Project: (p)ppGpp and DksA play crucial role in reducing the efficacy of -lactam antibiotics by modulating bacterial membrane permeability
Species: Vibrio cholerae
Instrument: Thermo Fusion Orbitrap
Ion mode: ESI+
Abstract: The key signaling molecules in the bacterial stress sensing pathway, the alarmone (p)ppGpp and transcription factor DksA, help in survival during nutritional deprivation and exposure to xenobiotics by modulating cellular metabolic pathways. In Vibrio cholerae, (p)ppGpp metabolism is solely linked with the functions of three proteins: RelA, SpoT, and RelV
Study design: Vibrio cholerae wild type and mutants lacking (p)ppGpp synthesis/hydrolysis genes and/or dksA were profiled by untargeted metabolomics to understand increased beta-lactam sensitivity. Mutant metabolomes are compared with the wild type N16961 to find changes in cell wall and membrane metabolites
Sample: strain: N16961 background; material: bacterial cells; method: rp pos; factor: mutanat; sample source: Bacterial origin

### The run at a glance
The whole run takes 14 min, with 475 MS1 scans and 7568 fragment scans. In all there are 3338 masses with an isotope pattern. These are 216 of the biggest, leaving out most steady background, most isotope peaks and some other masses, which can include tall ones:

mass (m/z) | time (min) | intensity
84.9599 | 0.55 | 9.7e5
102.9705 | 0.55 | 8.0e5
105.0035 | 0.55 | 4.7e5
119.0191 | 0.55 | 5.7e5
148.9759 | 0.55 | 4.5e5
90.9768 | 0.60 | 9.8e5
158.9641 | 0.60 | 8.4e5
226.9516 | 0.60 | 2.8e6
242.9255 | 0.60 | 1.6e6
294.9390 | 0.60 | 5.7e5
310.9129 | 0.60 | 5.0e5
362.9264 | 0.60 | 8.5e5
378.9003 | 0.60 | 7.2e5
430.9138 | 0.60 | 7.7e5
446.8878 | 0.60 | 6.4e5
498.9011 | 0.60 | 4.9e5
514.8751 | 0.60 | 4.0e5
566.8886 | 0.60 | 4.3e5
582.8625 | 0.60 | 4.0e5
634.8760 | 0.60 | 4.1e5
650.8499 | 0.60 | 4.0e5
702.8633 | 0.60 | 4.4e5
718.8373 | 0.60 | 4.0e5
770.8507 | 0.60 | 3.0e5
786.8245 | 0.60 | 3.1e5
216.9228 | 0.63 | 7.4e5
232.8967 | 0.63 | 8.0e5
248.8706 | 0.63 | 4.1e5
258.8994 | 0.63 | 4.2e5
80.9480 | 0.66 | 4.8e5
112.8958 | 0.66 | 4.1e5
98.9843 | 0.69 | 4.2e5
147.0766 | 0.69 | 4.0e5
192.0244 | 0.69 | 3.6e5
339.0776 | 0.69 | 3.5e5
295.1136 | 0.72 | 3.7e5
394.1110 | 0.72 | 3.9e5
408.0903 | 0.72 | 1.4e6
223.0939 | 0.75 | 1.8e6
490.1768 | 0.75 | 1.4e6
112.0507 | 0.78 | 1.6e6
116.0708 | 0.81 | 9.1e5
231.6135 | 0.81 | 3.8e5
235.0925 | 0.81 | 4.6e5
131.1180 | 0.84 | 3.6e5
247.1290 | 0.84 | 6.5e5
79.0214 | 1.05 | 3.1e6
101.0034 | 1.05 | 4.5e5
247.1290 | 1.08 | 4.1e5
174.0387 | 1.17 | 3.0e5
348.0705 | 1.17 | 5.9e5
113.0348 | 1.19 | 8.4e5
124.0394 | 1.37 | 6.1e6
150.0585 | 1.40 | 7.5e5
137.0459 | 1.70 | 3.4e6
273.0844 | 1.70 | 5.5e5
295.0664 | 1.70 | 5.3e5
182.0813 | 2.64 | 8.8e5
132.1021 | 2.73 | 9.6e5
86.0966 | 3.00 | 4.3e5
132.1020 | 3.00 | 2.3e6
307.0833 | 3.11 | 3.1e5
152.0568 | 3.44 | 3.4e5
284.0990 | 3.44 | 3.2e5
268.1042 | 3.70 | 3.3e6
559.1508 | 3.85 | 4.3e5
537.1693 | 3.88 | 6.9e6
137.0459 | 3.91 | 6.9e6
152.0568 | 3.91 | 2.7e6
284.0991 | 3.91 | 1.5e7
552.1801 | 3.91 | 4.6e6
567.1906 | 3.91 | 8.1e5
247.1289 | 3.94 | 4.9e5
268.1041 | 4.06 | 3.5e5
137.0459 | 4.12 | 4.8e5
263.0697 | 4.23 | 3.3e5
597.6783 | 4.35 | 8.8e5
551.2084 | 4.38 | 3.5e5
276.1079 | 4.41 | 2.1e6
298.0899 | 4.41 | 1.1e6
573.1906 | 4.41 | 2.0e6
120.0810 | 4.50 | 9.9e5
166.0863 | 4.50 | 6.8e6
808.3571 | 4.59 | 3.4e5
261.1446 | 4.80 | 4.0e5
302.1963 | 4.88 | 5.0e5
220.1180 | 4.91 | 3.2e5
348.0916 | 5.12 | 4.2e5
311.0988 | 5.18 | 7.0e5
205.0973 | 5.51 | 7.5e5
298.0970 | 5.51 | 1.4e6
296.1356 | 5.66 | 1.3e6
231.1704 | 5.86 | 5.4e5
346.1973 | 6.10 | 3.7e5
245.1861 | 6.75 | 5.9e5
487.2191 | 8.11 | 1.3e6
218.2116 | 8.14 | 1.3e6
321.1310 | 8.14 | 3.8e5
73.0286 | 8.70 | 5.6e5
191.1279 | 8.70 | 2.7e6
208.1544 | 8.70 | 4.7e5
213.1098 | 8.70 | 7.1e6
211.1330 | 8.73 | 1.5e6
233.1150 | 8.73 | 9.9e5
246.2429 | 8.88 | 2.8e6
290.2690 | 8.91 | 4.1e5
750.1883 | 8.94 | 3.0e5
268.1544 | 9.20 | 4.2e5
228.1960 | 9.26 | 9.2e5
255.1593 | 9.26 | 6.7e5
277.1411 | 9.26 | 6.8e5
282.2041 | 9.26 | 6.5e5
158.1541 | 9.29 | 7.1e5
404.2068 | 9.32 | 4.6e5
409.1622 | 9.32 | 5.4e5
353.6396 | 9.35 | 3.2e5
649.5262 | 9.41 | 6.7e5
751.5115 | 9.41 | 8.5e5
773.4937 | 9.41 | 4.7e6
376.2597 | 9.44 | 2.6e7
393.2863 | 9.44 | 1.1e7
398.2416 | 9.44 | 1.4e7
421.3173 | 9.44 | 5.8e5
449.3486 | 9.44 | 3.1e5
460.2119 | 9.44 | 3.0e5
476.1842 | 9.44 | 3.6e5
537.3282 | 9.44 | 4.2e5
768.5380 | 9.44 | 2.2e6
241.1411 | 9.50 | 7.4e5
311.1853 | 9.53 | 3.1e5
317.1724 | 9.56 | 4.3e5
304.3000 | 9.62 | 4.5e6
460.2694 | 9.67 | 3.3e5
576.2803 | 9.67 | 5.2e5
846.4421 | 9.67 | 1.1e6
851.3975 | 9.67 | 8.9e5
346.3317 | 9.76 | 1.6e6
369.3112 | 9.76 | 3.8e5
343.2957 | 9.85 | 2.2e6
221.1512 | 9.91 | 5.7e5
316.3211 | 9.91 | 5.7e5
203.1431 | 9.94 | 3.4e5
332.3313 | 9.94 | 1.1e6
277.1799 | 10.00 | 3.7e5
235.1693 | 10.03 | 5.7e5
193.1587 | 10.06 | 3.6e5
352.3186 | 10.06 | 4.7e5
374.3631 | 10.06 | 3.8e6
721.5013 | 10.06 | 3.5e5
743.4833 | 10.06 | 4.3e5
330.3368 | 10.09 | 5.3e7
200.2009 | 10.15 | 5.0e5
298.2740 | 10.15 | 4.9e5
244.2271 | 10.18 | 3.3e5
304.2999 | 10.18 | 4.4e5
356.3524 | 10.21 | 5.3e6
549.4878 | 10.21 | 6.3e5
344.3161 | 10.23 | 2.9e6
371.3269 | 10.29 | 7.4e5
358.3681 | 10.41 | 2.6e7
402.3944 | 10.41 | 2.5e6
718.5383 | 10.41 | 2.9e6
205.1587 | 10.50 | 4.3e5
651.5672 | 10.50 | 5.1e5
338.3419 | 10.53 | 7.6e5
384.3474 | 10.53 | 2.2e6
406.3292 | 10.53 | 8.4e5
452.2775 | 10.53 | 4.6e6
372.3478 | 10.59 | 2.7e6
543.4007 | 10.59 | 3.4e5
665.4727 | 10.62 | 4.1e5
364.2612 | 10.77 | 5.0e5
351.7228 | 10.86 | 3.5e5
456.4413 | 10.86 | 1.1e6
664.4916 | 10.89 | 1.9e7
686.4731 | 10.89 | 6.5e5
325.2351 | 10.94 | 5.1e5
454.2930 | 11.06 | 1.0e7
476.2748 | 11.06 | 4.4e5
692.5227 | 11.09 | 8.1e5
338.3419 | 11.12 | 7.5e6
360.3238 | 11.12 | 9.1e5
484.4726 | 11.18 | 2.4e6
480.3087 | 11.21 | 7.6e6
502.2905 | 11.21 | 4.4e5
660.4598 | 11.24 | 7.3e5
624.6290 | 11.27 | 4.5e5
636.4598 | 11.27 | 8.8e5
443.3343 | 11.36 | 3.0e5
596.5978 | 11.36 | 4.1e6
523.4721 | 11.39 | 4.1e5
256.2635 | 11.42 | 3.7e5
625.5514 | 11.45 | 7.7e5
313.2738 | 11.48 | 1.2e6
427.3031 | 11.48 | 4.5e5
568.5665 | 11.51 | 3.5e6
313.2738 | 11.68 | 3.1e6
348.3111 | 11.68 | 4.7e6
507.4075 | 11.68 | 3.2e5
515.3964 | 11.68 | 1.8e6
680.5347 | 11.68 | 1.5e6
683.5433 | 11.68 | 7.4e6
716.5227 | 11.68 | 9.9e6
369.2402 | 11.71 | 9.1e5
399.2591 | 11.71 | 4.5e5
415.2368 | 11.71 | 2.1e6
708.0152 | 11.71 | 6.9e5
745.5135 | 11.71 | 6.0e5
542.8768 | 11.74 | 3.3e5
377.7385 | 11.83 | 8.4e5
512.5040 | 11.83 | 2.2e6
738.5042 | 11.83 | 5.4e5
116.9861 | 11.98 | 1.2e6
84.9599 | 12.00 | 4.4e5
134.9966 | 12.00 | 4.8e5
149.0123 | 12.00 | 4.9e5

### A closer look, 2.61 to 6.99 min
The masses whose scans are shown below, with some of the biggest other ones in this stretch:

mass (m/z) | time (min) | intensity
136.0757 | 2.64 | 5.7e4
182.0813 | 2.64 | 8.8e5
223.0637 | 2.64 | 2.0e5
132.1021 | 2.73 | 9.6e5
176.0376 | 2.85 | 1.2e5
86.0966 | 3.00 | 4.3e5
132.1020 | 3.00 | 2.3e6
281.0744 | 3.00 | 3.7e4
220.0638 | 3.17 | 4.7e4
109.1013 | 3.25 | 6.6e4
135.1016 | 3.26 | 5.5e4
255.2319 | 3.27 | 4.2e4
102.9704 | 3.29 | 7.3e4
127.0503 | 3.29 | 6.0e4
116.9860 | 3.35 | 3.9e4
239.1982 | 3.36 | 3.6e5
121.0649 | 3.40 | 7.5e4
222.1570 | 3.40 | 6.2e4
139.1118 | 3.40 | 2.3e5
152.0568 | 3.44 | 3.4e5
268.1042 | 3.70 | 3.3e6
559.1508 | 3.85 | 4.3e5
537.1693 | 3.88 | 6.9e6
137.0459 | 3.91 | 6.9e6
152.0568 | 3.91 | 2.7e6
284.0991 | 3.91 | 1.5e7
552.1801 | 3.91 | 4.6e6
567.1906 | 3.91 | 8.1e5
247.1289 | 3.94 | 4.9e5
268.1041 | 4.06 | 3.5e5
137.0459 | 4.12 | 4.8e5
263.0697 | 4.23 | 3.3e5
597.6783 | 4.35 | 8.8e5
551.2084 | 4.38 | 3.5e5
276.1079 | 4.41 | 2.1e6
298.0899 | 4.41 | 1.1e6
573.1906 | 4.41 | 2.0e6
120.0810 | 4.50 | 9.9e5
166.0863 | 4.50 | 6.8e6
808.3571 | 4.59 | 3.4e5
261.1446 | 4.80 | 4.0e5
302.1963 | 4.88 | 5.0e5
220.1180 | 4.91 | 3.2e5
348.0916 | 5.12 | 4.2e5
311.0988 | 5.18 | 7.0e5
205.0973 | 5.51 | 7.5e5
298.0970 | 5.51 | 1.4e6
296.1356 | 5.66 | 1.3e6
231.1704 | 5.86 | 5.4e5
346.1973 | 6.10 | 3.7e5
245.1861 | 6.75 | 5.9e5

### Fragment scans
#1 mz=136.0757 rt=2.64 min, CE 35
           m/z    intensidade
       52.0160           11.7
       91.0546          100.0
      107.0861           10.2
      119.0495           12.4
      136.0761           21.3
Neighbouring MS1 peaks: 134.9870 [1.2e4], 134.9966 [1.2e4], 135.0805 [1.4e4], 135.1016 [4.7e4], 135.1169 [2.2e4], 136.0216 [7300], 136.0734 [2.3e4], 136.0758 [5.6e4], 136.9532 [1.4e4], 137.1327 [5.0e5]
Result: The ion is C8H10NO+. Possibly formed in the source. Confidence 1.00.
Assigned peaks: m/z 91.0546 C7H7+ (loss of CH3NO); m/z 119.0495 C8H7O+ (loss of NH3); m/z 136.0761 C8H10NO+ (precursor)

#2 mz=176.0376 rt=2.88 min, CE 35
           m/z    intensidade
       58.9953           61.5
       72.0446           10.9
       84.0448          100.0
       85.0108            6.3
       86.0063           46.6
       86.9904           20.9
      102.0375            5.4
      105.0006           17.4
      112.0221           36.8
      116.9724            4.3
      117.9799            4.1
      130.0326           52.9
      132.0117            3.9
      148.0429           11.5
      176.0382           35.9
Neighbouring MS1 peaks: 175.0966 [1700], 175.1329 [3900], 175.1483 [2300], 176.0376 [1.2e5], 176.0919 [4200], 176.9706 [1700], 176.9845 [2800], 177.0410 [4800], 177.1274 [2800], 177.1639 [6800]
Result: The ion is C6H10NO3S+. Confidence 0.99. Likely class: Carboxylic acids and derivatives.
Assigned peaks: m/z 58.9953 C2H3S+; m/z 72.0446 C3H6NO+; m/z 84.0448 C4H6NO+ (loss of C2H4O2S); m/z 85.0108 C4H5S+ (loss of C2H5NO3); m/z 86.0063 C3H4NS+ (loss of C3H6O3); m/z 86.9904 C3H3OS+ (loss of C3H7NO2); m/z 102.0375 C4H8NS+ (loss of C2H2O3); m/z 105.0006 C3H5O2S+ (loss of C3H5NO); m/z 112.0221 C5H6NS+ (loss of CH2O2 + H2O); m/z 130.0326 C5H8NOS+ (loss of CH2O2); m/z 148.0429 C5H10NO2S+ (loss of CO); m/z 176.0382 C6H10NO3S+ (precursor)

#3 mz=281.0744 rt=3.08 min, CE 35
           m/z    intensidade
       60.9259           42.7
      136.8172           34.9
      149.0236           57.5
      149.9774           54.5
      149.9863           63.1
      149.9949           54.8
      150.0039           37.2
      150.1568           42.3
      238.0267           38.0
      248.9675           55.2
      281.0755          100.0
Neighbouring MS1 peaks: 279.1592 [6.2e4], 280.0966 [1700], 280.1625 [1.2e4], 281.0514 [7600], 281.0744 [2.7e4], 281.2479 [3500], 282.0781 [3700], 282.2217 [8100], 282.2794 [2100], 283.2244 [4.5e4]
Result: The ion is C10H14N2NaO6+. This ion alone may not settle the call. Much of the strong signal is not assigned to this ion.

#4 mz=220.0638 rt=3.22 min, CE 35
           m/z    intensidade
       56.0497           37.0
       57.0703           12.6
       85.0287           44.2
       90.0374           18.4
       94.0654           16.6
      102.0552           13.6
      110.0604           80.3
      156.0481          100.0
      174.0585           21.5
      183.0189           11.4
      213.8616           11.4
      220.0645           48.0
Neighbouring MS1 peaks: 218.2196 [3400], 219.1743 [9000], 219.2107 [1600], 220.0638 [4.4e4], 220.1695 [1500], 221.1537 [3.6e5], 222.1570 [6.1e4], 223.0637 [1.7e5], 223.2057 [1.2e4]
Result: C8H14NO4S+; most likely C8H13NO4S as [M+H]+. No structure assigned. Confidence 0.79. Likely class: Carboxylic acids and derivatives.
Structure candidates for C8H13NO4S [M+H]+, most likely first: O=C(O)C=CCNC(CCS)C(=O)O (in silico) 0.17; O=C(O)CCC1NC(C(=O)O)CCS1 (in silico) 0.03; not listed 0.80
Assigned peaks: m/z 56.0497 C3H6N+; m/z 57.0703 C4H9+; m/z 85.0287 C4H5O2+; m/z 90.0374 C3H8NS+; m/z 94.0654 C6H8N+; m/z 102.0552 C4H8NO2+; m/z 110.0604 C6H8NO+; m/z 156.0481 C7H10NOS+ (loss of CH2O2 + H2O); m/z 174.0585 C7H12NO2S+ (loss of CH2O2); m/z 220.0645 C8H14NO4S+ (precursor)

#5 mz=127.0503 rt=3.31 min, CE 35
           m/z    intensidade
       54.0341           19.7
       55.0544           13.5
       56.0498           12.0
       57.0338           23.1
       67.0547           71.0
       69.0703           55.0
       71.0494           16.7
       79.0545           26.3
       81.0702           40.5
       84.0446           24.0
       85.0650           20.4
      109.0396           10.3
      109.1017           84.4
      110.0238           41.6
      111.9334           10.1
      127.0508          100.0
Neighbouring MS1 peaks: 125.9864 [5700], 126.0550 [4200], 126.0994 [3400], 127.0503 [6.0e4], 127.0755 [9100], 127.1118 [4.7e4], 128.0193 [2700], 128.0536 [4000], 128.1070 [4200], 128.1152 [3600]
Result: C5H7N2O2+; most likely C5H6N2O2 as [M+H]+. No structure assigned. The spectrum may be mixed.

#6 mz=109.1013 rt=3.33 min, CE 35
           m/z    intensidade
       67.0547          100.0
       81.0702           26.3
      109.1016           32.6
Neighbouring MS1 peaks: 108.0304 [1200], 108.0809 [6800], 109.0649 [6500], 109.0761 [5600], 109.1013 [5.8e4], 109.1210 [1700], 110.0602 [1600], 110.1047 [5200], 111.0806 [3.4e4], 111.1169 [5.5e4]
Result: The ion is C8H13+. Confidence 1.00.
Assigned peaks: m/z 67.0547 C5H7+ (loss of C3H6); m/z 81.0702 C6H9+ (loss of C2H4); m/z 109.1016 C8H13+ (precursor)

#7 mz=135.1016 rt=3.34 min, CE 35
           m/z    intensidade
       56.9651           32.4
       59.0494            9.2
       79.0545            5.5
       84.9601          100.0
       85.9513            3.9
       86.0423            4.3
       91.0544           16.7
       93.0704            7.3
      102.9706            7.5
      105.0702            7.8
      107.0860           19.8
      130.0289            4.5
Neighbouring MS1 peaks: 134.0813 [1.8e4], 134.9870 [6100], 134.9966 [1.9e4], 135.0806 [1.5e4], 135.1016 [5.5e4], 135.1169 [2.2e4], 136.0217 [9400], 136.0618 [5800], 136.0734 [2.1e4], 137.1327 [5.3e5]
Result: Tentative composition C6H15O3+. Much of the strong signal is not assigned to this ion. The spectrum may be mixed.

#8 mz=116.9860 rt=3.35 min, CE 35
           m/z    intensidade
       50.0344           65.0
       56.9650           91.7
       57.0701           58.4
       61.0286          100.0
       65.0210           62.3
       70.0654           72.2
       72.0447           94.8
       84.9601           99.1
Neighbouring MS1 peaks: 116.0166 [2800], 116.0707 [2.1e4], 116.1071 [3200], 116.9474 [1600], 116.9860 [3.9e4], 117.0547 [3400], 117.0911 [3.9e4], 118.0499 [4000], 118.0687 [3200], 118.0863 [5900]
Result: Reads as inorganic or metal-containing ion. This scan alone may not settle the call. Confidence 0.78. The spectrum may be mixed.

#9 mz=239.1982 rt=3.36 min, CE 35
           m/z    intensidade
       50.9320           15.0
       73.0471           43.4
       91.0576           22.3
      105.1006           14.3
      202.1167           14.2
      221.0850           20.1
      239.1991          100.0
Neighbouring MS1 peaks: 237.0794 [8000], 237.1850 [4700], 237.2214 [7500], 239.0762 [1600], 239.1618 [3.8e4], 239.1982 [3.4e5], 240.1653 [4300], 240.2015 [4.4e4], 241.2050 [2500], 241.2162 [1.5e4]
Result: Reads as siloxane background ion. Confidence 0.95.

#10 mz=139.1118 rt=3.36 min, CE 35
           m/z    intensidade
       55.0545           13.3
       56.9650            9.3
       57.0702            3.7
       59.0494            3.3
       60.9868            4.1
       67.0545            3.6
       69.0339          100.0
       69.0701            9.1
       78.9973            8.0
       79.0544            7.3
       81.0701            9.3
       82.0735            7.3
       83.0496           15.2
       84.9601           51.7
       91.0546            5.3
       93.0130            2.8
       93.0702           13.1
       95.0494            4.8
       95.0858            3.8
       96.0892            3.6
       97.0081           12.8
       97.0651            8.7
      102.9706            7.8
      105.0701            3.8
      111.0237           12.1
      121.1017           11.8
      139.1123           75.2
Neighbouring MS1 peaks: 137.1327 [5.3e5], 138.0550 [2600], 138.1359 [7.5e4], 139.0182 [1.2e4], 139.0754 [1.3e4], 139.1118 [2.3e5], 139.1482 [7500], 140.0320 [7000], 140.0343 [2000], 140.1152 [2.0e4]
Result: C9H15O+; most likely C9H14O as [M+H]+. No structure assigned. Confidence 0.84. Likely class: Organooxygen compounds.
Structure candidates for C9H14O [M+H]+, most likely first: Isophorone, CC1=CC(=O)CC(C)(C)C1 0.49; 3,4,5-trimethylcyclohex-2-en-1-one, CC1=CC(=O)CC(C)C1C 0.09; 3,5-dimethylcyclohept-2-en-1-one, CC1=CC(=O)CCC(C)C1 0.05; 5-ethyl-3-methylcyclohex-2-en-1-one, CCC1CC(=O)C=C(C)C1 0.05; not listed 0.32
Assigned peaks: m/z 55.0545 C4H7+ (loss of C5H8O); m/z 69.0339 C4H5O+ (loss of C5H10); m/z 69.0701 C5H9+ (loss of C4H6O); m/z 79.0544 C6H7+ (loss of C3H8O); m/z 81.0701 C6H9+ (loss of C3H6O); m/z 83.0496 C5H7O+ (loss of C4H8); m/z 91.0546 C7H7+; m/z 93.0702 C7H9+ (loss of C2H6O); m/z 95.0494 C6H7O+ (loss of C3H8); m/z 97.0651 C6H9O+ (loss of C3H6); m/z 121.1017 C9H13+ (loss of H2O); m/z 139.1123 C9H15O+ (precursor)

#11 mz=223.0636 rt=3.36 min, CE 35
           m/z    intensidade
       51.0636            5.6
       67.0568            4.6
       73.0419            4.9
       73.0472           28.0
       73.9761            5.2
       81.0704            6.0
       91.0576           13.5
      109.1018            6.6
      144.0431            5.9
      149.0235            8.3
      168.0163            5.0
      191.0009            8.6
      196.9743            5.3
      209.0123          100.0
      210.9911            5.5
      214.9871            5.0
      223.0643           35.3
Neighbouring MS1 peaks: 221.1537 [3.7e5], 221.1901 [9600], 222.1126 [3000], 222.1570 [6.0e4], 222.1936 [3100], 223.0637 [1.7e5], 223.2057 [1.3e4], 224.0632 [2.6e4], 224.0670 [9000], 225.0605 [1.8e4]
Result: Reads as metal adduct ion. Confidence 0.55.

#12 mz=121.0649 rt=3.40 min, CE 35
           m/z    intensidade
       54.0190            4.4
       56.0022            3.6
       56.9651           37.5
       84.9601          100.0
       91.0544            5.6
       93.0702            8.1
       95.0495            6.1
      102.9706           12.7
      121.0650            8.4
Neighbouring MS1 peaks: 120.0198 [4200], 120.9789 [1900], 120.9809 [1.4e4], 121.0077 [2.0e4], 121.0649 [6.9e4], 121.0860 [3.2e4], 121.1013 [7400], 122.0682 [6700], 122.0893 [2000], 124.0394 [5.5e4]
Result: Tentative composition C8H9O+. The call may need more than this one scan. Much of the strong signal is not assigned to this ion. The spectrum may be mixed.

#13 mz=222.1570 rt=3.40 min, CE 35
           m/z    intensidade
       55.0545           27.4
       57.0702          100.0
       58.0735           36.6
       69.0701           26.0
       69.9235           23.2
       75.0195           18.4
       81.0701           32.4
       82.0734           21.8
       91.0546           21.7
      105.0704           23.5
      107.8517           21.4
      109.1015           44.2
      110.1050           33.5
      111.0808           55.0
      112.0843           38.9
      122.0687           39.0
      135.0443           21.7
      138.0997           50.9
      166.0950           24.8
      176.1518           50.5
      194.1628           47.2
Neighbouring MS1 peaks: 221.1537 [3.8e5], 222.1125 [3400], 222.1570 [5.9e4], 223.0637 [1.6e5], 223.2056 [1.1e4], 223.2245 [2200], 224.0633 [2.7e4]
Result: The ion is C14H21O2+. The selected precursor is its M+1 isotope peak.

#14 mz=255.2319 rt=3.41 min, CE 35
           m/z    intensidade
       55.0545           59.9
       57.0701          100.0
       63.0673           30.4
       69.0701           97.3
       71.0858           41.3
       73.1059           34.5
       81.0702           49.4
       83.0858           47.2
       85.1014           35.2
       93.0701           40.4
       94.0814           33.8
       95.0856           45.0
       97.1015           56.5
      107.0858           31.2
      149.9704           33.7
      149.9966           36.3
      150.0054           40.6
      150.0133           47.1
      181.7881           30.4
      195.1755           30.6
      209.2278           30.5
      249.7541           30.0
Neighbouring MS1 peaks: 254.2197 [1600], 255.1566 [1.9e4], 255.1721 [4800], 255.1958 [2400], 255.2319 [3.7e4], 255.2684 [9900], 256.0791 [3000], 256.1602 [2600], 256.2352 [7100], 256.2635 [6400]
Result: C16H31O2+; most likely C16H30O2 as [M+H]+. No structure assigned. Confidence 0.82. The spectrum may be mixed.
Assigned peaks: m/z 55.0545 C4H7+; m/z 57.0701 C4H9+; m/z 69.0701 C5H9+; m/z 71.0858 C5H11+; m/z 81.0702 C6H9+; m/z 83.0858 C6H11+; m/z 85.1014 C6H13+; m/z 93.0701 C7H9+; m/z 95.0856 C7H11+; m/z 97.1015 C7H13+; m/z 107.0858 C8H11+; m/z 195.1755 C13H23O+ (loss of C3H8O); m/z 209.2278 C15H29+ (loss of CH2O2)

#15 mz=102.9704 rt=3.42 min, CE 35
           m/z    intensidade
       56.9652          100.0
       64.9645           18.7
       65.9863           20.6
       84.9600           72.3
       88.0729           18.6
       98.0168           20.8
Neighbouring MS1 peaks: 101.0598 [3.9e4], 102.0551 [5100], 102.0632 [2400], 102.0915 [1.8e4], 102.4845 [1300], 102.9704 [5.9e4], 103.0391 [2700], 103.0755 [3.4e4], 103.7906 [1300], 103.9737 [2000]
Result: Reads as inorganic or metal-containing ion. This scan alone may not settle the call. Confidence 0.78.

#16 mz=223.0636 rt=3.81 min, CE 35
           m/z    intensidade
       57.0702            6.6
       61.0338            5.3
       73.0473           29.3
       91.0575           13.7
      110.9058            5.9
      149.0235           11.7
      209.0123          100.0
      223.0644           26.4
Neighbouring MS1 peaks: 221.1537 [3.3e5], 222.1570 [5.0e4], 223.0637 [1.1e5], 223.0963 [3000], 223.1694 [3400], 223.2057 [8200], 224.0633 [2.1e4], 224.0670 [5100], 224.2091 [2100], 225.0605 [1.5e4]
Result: Reads as metal adduct ion. Confidence 0.55.

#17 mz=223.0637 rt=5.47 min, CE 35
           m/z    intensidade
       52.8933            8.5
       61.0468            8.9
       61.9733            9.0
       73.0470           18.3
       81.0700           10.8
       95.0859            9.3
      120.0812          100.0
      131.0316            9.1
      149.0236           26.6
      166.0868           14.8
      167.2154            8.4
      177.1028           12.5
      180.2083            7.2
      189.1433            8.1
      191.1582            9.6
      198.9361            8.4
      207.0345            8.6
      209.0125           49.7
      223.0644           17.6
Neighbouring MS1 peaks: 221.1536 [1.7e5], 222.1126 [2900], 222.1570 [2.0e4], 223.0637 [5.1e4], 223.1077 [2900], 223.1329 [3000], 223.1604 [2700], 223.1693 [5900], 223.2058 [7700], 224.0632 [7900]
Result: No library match. Formula: undetermined. Fragments with one fitting formula: 120.0812 C8H10N+, 95.0859 C7H11+, 81.0700 C6H9+. Commonly read as 120.0812 (phenylalanine immonium), though other structures fit.

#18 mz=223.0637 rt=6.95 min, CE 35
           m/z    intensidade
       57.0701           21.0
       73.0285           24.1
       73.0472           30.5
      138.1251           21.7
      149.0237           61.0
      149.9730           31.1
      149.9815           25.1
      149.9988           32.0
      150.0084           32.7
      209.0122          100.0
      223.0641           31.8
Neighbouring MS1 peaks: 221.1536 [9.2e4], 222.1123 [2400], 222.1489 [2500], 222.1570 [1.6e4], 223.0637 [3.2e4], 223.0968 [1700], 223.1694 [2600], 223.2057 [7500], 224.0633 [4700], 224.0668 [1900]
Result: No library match. Formula: undetermined. Fragments with one fitting formula: 73.0285 C3H5O2+, 57.0701 C4H9+.

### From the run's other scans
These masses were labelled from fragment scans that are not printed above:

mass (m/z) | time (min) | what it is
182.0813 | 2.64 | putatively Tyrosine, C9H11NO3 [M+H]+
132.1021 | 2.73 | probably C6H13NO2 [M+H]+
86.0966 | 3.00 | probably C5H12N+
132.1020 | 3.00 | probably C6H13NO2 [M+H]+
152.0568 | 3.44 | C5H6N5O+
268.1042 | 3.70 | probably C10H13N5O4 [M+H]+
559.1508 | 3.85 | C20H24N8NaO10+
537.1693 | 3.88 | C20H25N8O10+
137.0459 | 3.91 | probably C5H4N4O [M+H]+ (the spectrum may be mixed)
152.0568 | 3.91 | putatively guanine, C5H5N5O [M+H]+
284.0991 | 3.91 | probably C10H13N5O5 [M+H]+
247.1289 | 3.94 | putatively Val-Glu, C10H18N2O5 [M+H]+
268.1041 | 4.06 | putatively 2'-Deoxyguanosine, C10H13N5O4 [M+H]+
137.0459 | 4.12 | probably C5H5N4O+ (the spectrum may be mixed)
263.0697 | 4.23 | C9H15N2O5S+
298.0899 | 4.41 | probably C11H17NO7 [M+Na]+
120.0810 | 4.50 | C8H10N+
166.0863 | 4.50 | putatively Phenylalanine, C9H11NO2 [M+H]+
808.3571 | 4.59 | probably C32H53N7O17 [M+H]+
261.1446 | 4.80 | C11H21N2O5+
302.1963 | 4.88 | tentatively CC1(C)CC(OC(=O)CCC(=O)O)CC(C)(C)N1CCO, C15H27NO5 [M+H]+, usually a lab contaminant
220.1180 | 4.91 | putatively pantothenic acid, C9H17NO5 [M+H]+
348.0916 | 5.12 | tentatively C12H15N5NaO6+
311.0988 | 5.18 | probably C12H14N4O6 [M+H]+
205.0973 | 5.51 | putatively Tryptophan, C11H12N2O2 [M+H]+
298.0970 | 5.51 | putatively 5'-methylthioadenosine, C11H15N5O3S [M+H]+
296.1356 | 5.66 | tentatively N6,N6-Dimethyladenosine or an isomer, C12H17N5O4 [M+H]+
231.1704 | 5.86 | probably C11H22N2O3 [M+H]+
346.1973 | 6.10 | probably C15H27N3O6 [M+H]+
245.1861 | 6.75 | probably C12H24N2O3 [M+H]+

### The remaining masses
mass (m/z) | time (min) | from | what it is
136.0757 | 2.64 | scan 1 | C8H10NO+
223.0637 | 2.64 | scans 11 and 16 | probably a metal adduct ion
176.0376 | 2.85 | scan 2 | C6H10NO3S+
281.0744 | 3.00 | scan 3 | probably C10H14N2NaO6+ (the spectrum may be mixed)
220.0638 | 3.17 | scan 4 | probably C8H13NO4S [M+H]+
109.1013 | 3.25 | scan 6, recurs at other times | C8H13+ (perhaps background, or a peak's tail)
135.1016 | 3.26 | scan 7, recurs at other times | tentatively C6H15O3+ (the spectrum may be mixed) (perhaps background, or a peak's tail)
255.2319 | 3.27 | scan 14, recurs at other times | probably C16H30O2 [M+H]+ (the spectrum may be mixed) (perhaps background, or a peak's tail)
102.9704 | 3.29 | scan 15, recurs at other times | probably an inorganic or metal-containing ion (perhaps background, or a peak's tail)
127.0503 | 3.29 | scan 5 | probably C5H6N2O2 [M+H]+ (the spectrum may be mixed)
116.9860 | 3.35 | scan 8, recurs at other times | probably an inorganic or metal-containing ion (perhaps background, or a peak's tail)
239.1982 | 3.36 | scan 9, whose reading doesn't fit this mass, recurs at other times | unknown (perhaps background, or a peak's tail)
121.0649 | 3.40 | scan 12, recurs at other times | tentatively C8H9O+ (the spectrum may be mixed) (perhaps background, or a peak's tail)
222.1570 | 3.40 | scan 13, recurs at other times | perhaps an isotope peak of C14H21O2+ (perhaps background, or a peak's tail)
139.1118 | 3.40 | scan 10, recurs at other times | probably C9H14O [M+H]+ (perhaps background, or a peak's tail)
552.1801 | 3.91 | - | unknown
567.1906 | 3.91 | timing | probably [2M+H]+ of the molecule that gives 284.0991 (C10H13N5O5)
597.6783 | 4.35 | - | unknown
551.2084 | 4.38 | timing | probably [2M+H]+ of the molecule that gives 298.0899 (C11H17NO7)
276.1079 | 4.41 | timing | probably [M+H]+ of the molecule that gives 298.0899 (C11H17NO7)
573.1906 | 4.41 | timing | probably [2M+Na]+ of the molecule that gives 298.0899 (C11H17NO7)

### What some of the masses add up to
- At 3.91 min, 2 masses probably come from one molecule, C10H13N5O5: 284.0991 [M+H]+ and 567.1906 [2M+H]+.
- At 4.41 min, 4 masses probably come from one molecule, C11H17NO7: 298.0899 [M+Na]+, 276.1079 [M+H]+, 551.2084 [2M+H]+ and 573.1906 [2M+Na]+.